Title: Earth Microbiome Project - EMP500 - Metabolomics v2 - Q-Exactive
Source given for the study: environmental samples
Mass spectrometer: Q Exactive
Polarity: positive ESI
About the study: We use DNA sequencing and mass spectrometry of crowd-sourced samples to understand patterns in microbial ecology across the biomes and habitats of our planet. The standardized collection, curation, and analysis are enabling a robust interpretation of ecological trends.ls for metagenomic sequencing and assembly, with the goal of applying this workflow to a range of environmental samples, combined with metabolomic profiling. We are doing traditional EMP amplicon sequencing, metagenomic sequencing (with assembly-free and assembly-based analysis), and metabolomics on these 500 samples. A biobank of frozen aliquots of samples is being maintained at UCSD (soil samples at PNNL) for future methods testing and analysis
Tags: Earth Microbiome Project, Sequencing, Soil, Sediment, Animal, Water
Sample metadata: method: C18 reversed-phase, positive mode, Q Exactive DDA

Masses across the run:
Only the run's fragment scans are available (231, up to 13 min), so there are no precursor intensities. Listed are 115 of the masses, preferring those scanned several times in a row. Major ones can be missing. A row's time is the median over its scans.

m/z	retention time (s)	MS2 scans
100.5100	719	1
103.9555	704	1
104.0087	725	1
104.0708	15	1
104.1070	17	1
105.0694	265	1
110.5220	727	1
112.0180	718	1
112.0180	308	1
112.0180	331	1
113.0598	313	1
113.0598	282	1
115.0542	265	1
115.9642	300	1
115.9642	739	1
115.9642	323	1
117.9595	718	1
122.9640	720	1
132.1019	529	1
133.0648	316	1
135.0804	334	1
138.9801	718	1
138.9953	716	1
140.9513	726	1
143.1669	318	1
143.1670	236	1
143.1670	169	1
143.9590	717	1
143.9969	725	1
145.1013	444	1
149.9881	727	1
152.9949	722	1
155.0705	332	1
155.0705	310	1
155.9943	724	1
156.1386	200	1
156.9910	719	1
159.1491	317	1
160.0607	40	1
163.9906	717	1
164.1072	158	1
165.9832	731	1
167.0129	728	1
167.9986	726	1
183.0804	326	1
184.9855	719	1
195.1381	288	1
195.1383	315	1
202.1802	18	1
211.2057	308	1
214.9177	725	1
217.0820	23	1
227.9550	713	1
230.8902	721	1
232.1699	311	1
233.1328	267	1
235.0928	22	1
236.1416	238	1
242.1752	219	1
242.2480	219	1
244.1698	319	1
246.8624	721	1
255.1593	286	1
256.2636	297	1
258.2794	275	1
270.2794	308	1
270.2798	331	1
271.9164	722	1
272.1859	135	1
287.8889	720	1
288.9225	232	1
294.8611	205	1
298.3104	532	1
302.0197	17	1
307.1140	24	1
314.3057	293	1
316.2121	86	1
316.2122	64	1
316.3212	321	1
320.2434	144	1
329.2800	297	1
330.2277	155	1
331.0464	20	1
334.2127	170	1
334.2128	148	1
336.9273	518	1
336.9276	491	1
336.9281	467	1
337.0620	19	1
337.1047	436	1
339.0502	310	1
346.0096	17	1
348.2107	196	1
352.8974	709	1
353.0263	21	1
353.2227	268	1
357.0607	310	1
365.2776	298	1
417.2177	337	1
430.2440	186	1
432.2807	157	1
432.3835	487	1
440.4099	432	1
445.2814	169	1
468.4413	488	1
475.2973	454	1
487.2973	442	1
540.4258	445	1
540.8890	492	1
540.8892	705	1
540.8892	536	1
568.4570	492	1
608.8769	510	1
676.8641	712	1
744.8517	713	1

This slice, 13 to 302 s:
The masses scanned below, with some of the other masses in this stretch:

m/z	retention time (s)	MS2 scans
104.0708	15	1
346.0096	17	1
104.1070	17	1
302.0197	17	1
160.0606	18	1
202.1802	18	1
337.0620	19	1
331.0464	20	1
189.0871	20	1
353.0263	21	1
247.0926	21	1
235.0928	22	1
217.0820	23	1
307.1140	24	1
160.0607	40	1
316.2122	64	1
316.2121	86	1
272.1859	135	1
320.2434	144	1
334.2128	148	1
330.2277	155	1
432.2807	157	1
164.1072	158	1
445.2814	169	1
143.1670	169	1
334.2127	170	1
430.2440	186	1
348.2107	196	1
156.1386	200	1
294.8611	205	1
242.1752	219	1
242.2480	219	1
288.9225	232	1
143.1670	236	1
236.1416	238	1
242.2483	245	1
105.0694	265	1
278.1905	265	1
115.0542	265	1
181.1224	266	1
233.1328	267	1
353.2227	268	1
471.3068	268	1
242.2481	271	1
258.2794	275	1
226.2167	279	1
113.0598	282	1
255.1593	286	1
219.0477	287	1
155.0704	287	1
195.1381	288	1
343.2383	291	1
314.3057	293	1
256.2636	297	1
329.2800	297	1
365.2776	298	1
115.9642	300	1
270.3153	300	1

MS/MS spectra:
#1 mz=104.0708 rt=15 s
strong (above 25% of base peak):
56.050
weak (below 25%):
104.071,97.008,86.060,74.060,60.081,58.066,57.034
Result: Composition C4H10NO2+; not identified further. Confidence 1.00.
Assigned peaks:
  104.071: C4H10NO2+ (precursor)
  74.060: C3H8NO+ (loss of CH2O)
  60.081: C3H10N+ (loss of CO2)
  57.034: C3H5O+ (loss of CH5NO)
  56.050: C3H6N+ (loss of CH4O2)

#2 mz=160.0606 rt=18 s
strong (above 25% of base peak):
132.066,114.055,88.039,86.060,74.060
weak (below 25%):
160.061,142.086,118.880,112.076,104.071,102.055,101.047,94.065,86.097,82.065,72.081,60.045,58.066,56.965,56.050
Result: Composition C6H10NO4+; not identified further. Confidence 1.00. Likely class: Carboxylic acids and derivatives.
Assigned peaks:
  160.061: C6H10NO4+ (precursor)
  132.066: C5H10NO3+ (loss of CO)
  114.055: C5H8NO2+ (loss of CH2O2)
  102.055: C4H8NO2+ (loss of C2H2O2)
  88.039: C3H6NO2+ (loss of C3H4O2)
  86.060: C4H8NO+ (loss of C2H2O3)
  74.060: C3H8NO+ (loss of C3H2O3)
  60.045: C2H6NO+
  56.050: C3H6N+

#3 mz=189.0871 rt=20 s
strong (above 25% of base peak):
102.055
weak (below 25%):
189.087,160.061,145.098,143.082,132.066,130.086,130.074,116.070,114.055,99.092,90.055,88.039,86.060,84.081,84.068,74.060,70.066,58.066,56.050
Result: Composition C7H13N2O4+; not identified further. Confidence 1.00. Likely class: Carboxylic acids and derivatives. May be an in-source fragment.
Assigned peaks:
  189.087: C7H13N2O4+ (precursor)
  143.082: C6H11N2O2+ (loss of CH2O2)
  102.055: C4H8NO2+ (loss of C3H5NO2)
  70.066: C4H8N+
  58.066: C3H8N+
  56.050: C3H6N+

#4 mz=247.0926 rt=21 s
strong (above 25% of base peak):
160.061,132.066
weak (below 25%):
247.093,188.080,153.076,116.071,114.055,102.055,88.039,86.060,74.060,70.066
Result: Composition C9H15N2O6+; not identified further. Confidence 1.00. Likely class: Carboxylic acids and derivatives.
Chance of each structure:
  0.17 O=C(O)CN(CO)CCN(CC(=O)O)CC(=O)O as [M+H-H2O]+
  0.06 C=[N+](CCN(CC(=O)O)CC(=O)O)CC(=O)O as [M]+
  0.77 other
Assigned peaks:
  247.093: C9H15N2O6+ (precursor)
  160.061: C6H10NO4+ (loss of C3H5NO2)
  132.066: C5H10NO3+
  116.071: C5H10NO2+
  114.055: C5H8NO2+
  102.055: C4H8NO2+
  88.039: C3H6NO2+
  86.060: C4H8NO+
  74.060: C3H8NO+

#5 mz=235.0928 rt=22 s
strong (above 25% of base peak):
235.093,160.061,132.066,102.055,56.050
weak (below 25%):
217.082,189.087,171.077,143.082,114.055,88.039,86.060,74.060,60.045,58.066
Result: Likely Ethylenediaminetriacetic acid, O=C(O)CNCCN(CC(=O)O)CC(=O)O (C8H14N2O6, [M+H]+). Confidence 0.71. Likely class: Carboxylic acids and derivatives.
Chance of each structure for C8H14N2O6 [M+H]+:
  0.71 Ethylenediaminetriacetic acid, O=C(O)CNCCN(CC(=O)O)CC(=O)O
  0.29 other
Assigned peaks:
  235.093: C8H15N2O6+ (precursor)
  217.082: C8H13N2O5+ (loss of H2O)
  189.087: C7H13N2O4+ (loss of CH2O2)
  160.061: C6H10NO4+ (piece *CCN(CC(=O)O)CC(=O)O)
  143.082: C6H11N2O2+ (loss of C2H4O4)
  132.066: C5H10NO3+
  114.055: C5H8NO2+
  102.055: C4H8NO2+ (piece *CCNCC(=O)O)
  56.050: C3H6N+

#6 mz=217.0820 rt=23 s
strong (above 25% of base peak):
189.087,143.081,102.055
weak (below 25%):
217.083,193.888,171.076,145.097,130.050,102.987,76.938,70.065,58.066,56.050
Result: Appears at about the same time as scan 5, and the two masses fit one molecule, C8H14N2O6, as [M+H]+ there and [M+H-H2O]+ here. That would make the ion C8H13N2O5+.
Chance of each structure:
  0.29 2-[4-(carboxymethyl)-3-oxopiperazin-1-yl]acetic acid, O=C(O)CN1CCN(CC(=O)O)C(=O)C1 as [M+H]+
  0.18 Ethylenediaminetriacetic acid, O=C(O)CNCCN(CC(=O)O)CC(=O)O as [M+H-H2O]+
  0.53 other
Assigned peaks:
  217.083: C8H13N2O5+ (precursor)
  189.087: C7H13N2O4+ (loss of CO)
  171.076: C7H11N2O3+ (loss of CH2O2)
  145.097: C6H13N2O2+ (loss of C2O3)
  143.081: C6H11N2O2+ (loss of C2H2O3)
  130.050: C5H8NO3+ (loss of C3H5NO2)
  102.055: C4H8NO2+
  70.065: C4H8N+
  58.066: C3H8N+
  56.050: C3H6N+

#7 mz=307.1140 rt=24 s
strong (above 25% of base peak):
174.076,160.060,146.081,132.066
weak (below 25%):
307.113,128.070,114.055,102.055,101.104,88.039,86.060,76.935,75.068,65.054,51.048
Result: C11H19N2O8+; most likely C11H18N2O8 as [M+H]+. No structure assigned. Confidence 1.00. Likely class: Carboxylic acids and derivatives.
Chance of each structure for C11H18N2O8 [M+H]+:
  0.14 CC(C(=O)O)N(CCN(CC(=O)O)CC(=O)O)CC(=O)O
  0.04 COC(=O)CN(CCN(CC(=O)O)CC(=O)O)CC(=O)O (in silico)
  0.03 CC(CN(CC(=O)O)CC(=O)O)N(CC(=O)O)CC(=O)O
  0.79 other
Assigned peaks:
  307.113: C11H19N2O8+ (precursor)
  174.076: C7H12NO4+
  160.060: C6H10NO4+
  146.081: C6H12NO3+
  132.066: C5H10NO3+
  128.070: C6H10NO2+
  114.055: C5H8NO2+
  102.055: C4H8NO2+
  88.039: C3H6NO2+
  86.060: C4H8NO+

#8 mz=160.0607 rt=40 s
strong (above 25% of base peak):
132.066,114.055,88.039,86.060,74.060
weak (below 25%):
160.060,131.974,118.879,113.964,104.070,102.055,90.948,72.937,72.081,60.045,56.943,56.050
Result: Composition C6H10NO4+; not identified further. Confidence 1.00. Likely class: Carboxylic acids and derivatives.
Assigned peaks:
  160.060: C6H10NO4+ (precursor)
  132.066: C5H10NO3+ (loss of CO)
  114.055: C5H8NO2+ (loss of CH2O2)
  104.070: C4H10NO2+ (loss of C2O2)
  102.055: C4H8NO2+ (loss of C2H2O2)
  88.039: C3H6NO2+ (loss of C3H4O2)
  86.060: C4H8NO+ (loss of C2H2O3)
  74.060: C3H8NO+ (loss of C3H2O3)
  72.081: C4H10N+ (loss of C2O4)
  60.045: C2H6NO+
  56.050: C3H6N+

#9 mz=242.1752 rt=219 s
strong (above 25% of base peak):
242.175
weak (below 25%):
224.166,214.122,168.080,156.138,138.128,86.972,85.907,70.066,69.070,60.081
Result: Composition C13H24NO3+; not identified further. Confidence 0.97.
Assigned peaks:
  242.175: C13H24NO3+ (precursor)
  156.138: C9H18NO+ (loss of C4H6O2)
  138.128: C9H16N+
  70.066: C4H8N+
  69.070: C5H9+
  60.081: C3H10N+

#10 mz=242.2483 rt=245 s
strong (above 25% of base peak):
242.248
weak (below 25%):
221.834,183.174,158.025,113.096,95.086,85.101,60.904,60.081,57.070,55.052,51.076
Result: Composition C15H32NO+; not identified further. Confidence 0.99.
Chance of each structure for C15H32NO [M]+:
  0.11 CCCCCCC(=O)CCCCC[N+](C)(C)C (in silico)
  0.89 other
Assigned peaks:
  242.248: C15H32NO+ (precursor)
  183.174: C12H23O+ (loss of C3H9N)
  113.096: C7H13O+
  95.086: C7H11+
  85.101: C6H13+
  60.081: C3H10N+
  57.070: C4H9+

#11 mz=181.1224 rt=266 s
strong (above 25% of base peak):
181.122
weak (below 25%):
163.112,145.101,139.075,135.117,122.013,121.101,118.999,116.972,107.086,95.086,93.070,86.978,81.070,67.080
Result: Likely Dihydroactinidiolide, CC1(C)CCCC2(C)OC(=O)C=C12 (C11H16O2, [M+H]+). Confidence 0.81. Likely class: Benzofurans.
Chance of each structure for C11H16O2 [M+H]+:
  0.81 Dihydroactinidiolide, CC1(C)CCCC2(C)OC(=O)C=C12
  0.19 other
Assigned peaks:
  181.122: C11H17O2+ (precursor)
  163.112: C11H15O+ (loss of H2O)
  145.101: C11H13+ (loss of 2 H2O)
  139.075: C8H11O2+ (loss of C3H6)
  135.117: C10H15+ (loss of CH2O2)
  121.101: C9H13+ (loss of C2H4O2)
  107.086: C8H11+ (loss of C3H6O2)
  95.086: C7H11+ (loss of C4H6O2)
  93.070: C7H9+ (loss of C4H8O2)
  81.070: C6H9+

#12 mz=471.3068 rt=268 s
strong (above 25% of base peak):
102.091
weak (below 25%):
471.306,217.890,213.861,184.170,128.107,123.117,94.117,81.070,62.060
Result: Ion formula probably C24H43N2O7+. Confidence 0.80.
Assigned peaks:
  471.306: C24H43N2O7+ (precursor)
  184.170: C11H22NO+
  123.117: C9H15+
  102.091: C5H12NO+
  81.070: C6H9+

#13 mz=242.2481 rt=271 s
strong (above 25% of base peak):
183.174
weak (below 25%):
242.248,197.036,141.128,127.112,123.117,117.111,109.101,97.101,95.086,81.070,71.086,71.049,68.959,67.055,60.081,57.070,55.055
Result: C15H32NO+; most likely C15H32NO as [M]+. No structure assigned. Confidence 0.89.
Chance of each structure for C15H32NO [M]+:
  0.20 CCCCCCCC(=O)CCCC[N+](C)(C)C (in silico)
  0.80 other
Assigned peaks:
  242.248: C15H32NO+ (precursor)
  183.174: C12H23O+ (loss of C3H9N)
  109.101: C8H13+
  95.086: C7H11+
  81.070: C6H9+
  71.049: C4H7O+
  60.081: C3H10N+
  57.070: C4H9+

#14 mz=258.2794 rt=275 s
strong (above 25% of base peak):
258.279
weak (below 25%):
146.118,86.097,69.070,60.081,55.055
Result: Composition C16H36NO+; not identified further. Confidence 0.97.
Assigned peaks:
  258.279: C16H36NO+ (precursor)
  86.097: C5H12N+
  69.070: C5H9+
  60.081: C3H10N+
  55.055: C4H7+

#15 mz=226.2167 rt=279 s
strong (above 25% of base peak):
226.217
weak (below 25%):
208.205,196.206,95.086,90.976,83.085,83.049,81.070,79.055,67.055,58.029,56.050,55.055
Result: Composition C14H28NO+; not identified further. Confidence 1.00.
Assigned peaks:
  226.217: C14H28NO+ (precursor)
  208.205: C14H26N+ (loss of H2O)
  196.206: C13H26N+ (loss of CH2O)
  95.086: C7H11+
  83.085: C6H11+
  83.049: C5H7O+
  81.070: C6H9+
  79.055: C6H7+
  67.055: C5H7+
  58.029: C2H4NO+
  56.050: C3H6N+
  55.055: C4H7+

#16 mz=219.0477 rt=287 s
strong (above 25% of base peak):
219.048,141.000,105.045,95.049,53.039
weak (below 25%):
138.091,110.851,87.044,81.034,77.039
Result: Likely Diphenylsulfone, O=S(=O)(c1ccccc1)c1ccccc1 (C12H10O2S, [M+H]+). Confidence 0.90. Likely class: Benzene and substituted derivatives.
Chance of each structure for C12H10O2S [M+H]+:
  0.90 Diphenylsulfone, O=S(=O)(c1ccccc1)c1ccccc1
  0.10 other
Assigned peaks:
  219.048: C12H11O2S+ (precursor)
  141.000: C6H5O2S+ (piece *S(=O)(=O)c1ccccc1)
  95.049: C6H7O+
  87.044: C4H7O2+
  81.034: C5H5O+
  77.039: C6H5+ phenyl
  53.039: C4H5+

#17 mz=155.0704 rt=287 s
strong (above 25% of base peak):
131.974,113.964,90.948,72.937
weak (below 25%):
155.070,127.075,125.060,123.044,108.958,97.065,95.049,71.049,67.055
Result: Composition C8H11O3+; not identified further. Some main peaks are unassigned, so the spectrum may be mixed.

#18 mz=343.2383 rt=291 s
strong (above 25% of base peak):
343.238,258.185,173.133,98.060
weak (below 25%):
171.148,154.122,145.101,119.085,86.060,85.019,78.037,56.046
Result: Formula candidates: C21H31N2O2+ 0.87. The first would be C21H30N2O2 as [M+H]+. Assuming C21H31N2O2+: peaks explained: 258.185 C17H24NO+, 173.133 C13H17+, 154.122 C9H16NO+, 145.101 C11H13+, 119.085 C9H11+, 98.060 C5H8NO+, 86.060 C4H8NO+. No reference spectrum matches.

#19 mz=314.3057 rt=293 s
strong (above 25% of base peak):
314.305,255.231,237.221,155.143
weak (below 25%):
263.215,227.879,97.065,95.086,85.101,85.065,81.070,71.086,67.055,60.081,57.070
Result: Ion formula probably C19H40NO2+. Confidence 0.51.
Assigned peaks:
  314.305: C19H40NO2+ (precursor)
  255.231: C16H31O2+ (loss of C3H9N)
  237.221: C16H29O+
  155.143: C10H19O+
  97.065: C6H9O+
  95.086: C7H11+
  85.101: C6H13+
  85.065: C5H9O+
  81.070: C6H9+
  71.086: C5H11+
  67.055: C5H7+
  60.081: C3H10N+
  57.070: C4H9+

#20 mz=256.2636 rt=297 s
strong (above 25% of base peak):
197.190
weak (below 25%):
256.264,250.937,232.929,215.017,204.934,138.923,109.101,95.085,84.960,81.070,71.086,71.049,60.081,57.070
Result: C16H34NO+; most likely C16H34NO as [M]+. No structure assigned. Confidence 0.92.
Chance of each structure for C16H34NO [M]+:
  0.19 CCCCCCCCCC(=O)CCC[N+](C)(C)C (in silico)
  0.81 other
Assigned peaks:
  256.264: C16H34NO+ (precursor)
  197.190: C13H25O+ (loss of C3H9N)
  109.101: C8H13+
  95.085: C7H11+
  81.070: C6H9+
  71.086: C5H11+
  71.049: C4H7O+
  60.081: C3H10N+
  57.070: C4H9+

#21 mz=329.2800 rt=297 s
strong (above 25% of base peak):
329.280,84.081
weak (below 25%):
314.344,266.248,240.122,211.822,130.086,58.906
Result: [M+H]+ of C18H36N2O3; a weak lead is Lauroyl Lysine, CCCCCCCCCCCC(=O)NCCCCC(N)C(=O)O or something close to it. Confidence 0.63. Likely class: Carboxylic acids and derivatives.
Assigned peaks:
  329.280: C18H37N2O3+ (precursor)
  266.248: C17H32NO+ (loss of CH5NO2)
  130.086: C6H12NO2+
  84.081: C5H10N+

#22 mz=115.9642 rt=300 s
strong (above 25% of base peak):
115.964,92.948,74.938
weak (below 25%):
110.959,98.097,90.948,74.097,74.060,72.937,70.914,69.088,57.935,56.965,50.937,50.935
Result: Likely inorganic or metal-containing ion. Confidence 0.80.

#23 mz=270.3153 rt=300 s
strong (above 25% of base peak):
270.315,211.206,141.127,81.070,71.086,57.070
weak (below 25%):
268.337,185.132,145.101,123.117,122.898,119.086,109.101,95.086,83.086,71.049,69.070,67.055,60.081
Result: Ion formula probably C18H40N+. This spectrum alone may not be enough to confirm it.

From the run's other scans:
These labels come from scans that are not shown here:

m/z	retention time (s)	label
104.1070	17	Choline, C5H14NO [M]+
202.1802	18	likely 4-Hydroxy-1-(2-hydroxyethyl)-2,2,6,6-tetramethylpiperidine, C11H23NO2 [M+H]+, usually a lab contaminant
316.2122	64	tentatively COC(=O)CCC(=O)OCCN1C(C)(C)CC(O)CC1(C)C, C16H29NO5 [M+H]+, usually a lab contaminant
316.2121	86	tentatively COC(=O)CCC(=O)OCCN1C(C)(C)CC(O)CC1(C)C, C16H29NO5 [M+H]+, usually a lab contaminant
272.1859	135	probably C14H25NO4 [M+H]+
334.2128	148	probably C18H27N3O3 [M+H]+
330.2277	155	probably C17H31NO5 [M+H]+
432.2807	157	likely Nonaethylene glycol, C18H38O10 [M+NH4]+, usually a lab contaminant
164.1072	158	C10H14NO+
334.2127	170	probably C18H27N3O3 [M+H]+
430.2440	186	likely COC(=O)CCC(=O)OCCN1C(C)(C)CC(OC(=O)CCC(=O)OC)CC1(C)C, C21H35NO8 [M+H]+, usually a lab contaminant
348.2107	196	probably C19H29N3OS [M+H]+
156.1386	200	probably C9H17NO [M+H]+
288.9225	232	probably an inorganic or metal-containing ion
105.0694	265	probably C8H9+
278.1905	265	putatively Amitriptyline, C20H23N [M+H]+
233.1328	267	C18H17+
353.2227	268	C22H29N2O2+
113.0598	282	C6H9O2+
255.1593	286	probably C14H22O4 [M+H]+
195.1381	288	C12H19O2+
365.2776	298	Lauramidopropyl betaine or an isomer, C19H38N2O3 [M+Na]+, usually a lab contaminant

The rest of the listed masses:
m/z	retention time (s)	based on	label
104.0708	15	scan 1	C4H10NO2+
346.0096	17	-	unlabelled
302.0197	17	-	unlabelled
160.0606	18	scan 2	C6H10NO4+
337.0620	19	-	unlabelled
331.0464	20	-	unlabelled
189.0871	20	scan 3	C7H13N2O4+
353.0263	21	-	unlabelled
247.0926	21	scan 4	C9H15N2O6+
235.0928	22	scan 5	likely Ethylenediaminetriacetic acid, C8H14N2O6 [M+H]+
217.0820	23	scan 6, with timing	probably [M+H-H2O]+ of the molecule that gives 235.0928 (likely Ethylenediaminetriacetic acid)
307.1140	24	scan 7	probably C11H18N2O8 [M+H]+
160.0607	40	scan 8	C6H10NO4+
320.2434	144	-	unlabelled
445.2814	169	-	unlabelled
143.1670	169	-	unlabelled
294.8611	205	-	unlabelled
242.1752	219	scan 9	C13H24NO3+
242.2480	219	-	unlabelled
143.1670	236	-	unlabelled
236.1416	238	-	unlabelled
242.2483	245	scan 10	C15H32NO+
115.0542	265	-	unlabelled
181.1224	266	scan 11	likely Dihydroactinidiolide, C11H16O2 [M+H]+
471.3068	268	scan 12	tentatively C24H43N2O7+
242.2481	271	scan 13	probably C15H32NO [M]+
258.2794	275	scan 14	C16H36NO+
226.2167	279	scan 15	C14H28NO+
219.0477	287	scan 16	likely Diphenylsulfone, C12H10O2S [M+H]+, usually a lab contaminant
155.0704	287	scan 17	probably C8H11O3+ (the spectrum may be mixed)
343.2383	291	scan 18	unlabelled
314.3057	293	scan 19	tentatively C19H40NO2+
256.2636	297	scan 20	probably C16H34NO [M]+
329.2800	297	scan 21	tentatively Lauroyl Lysine or an isomer, C18H36N2O3 [M+H]+
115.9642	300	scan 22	probably an inorganic or metal-containing ion
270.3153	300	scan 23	tentatively C18H40N+

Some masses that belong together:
- At 22 s, 2 masses probably come from one molecule, likely Ethylenediaminetriacetic acid (C8H14N2O6): 235.0928 [M+H]+ and 217.0820 [M+H-H2O]+.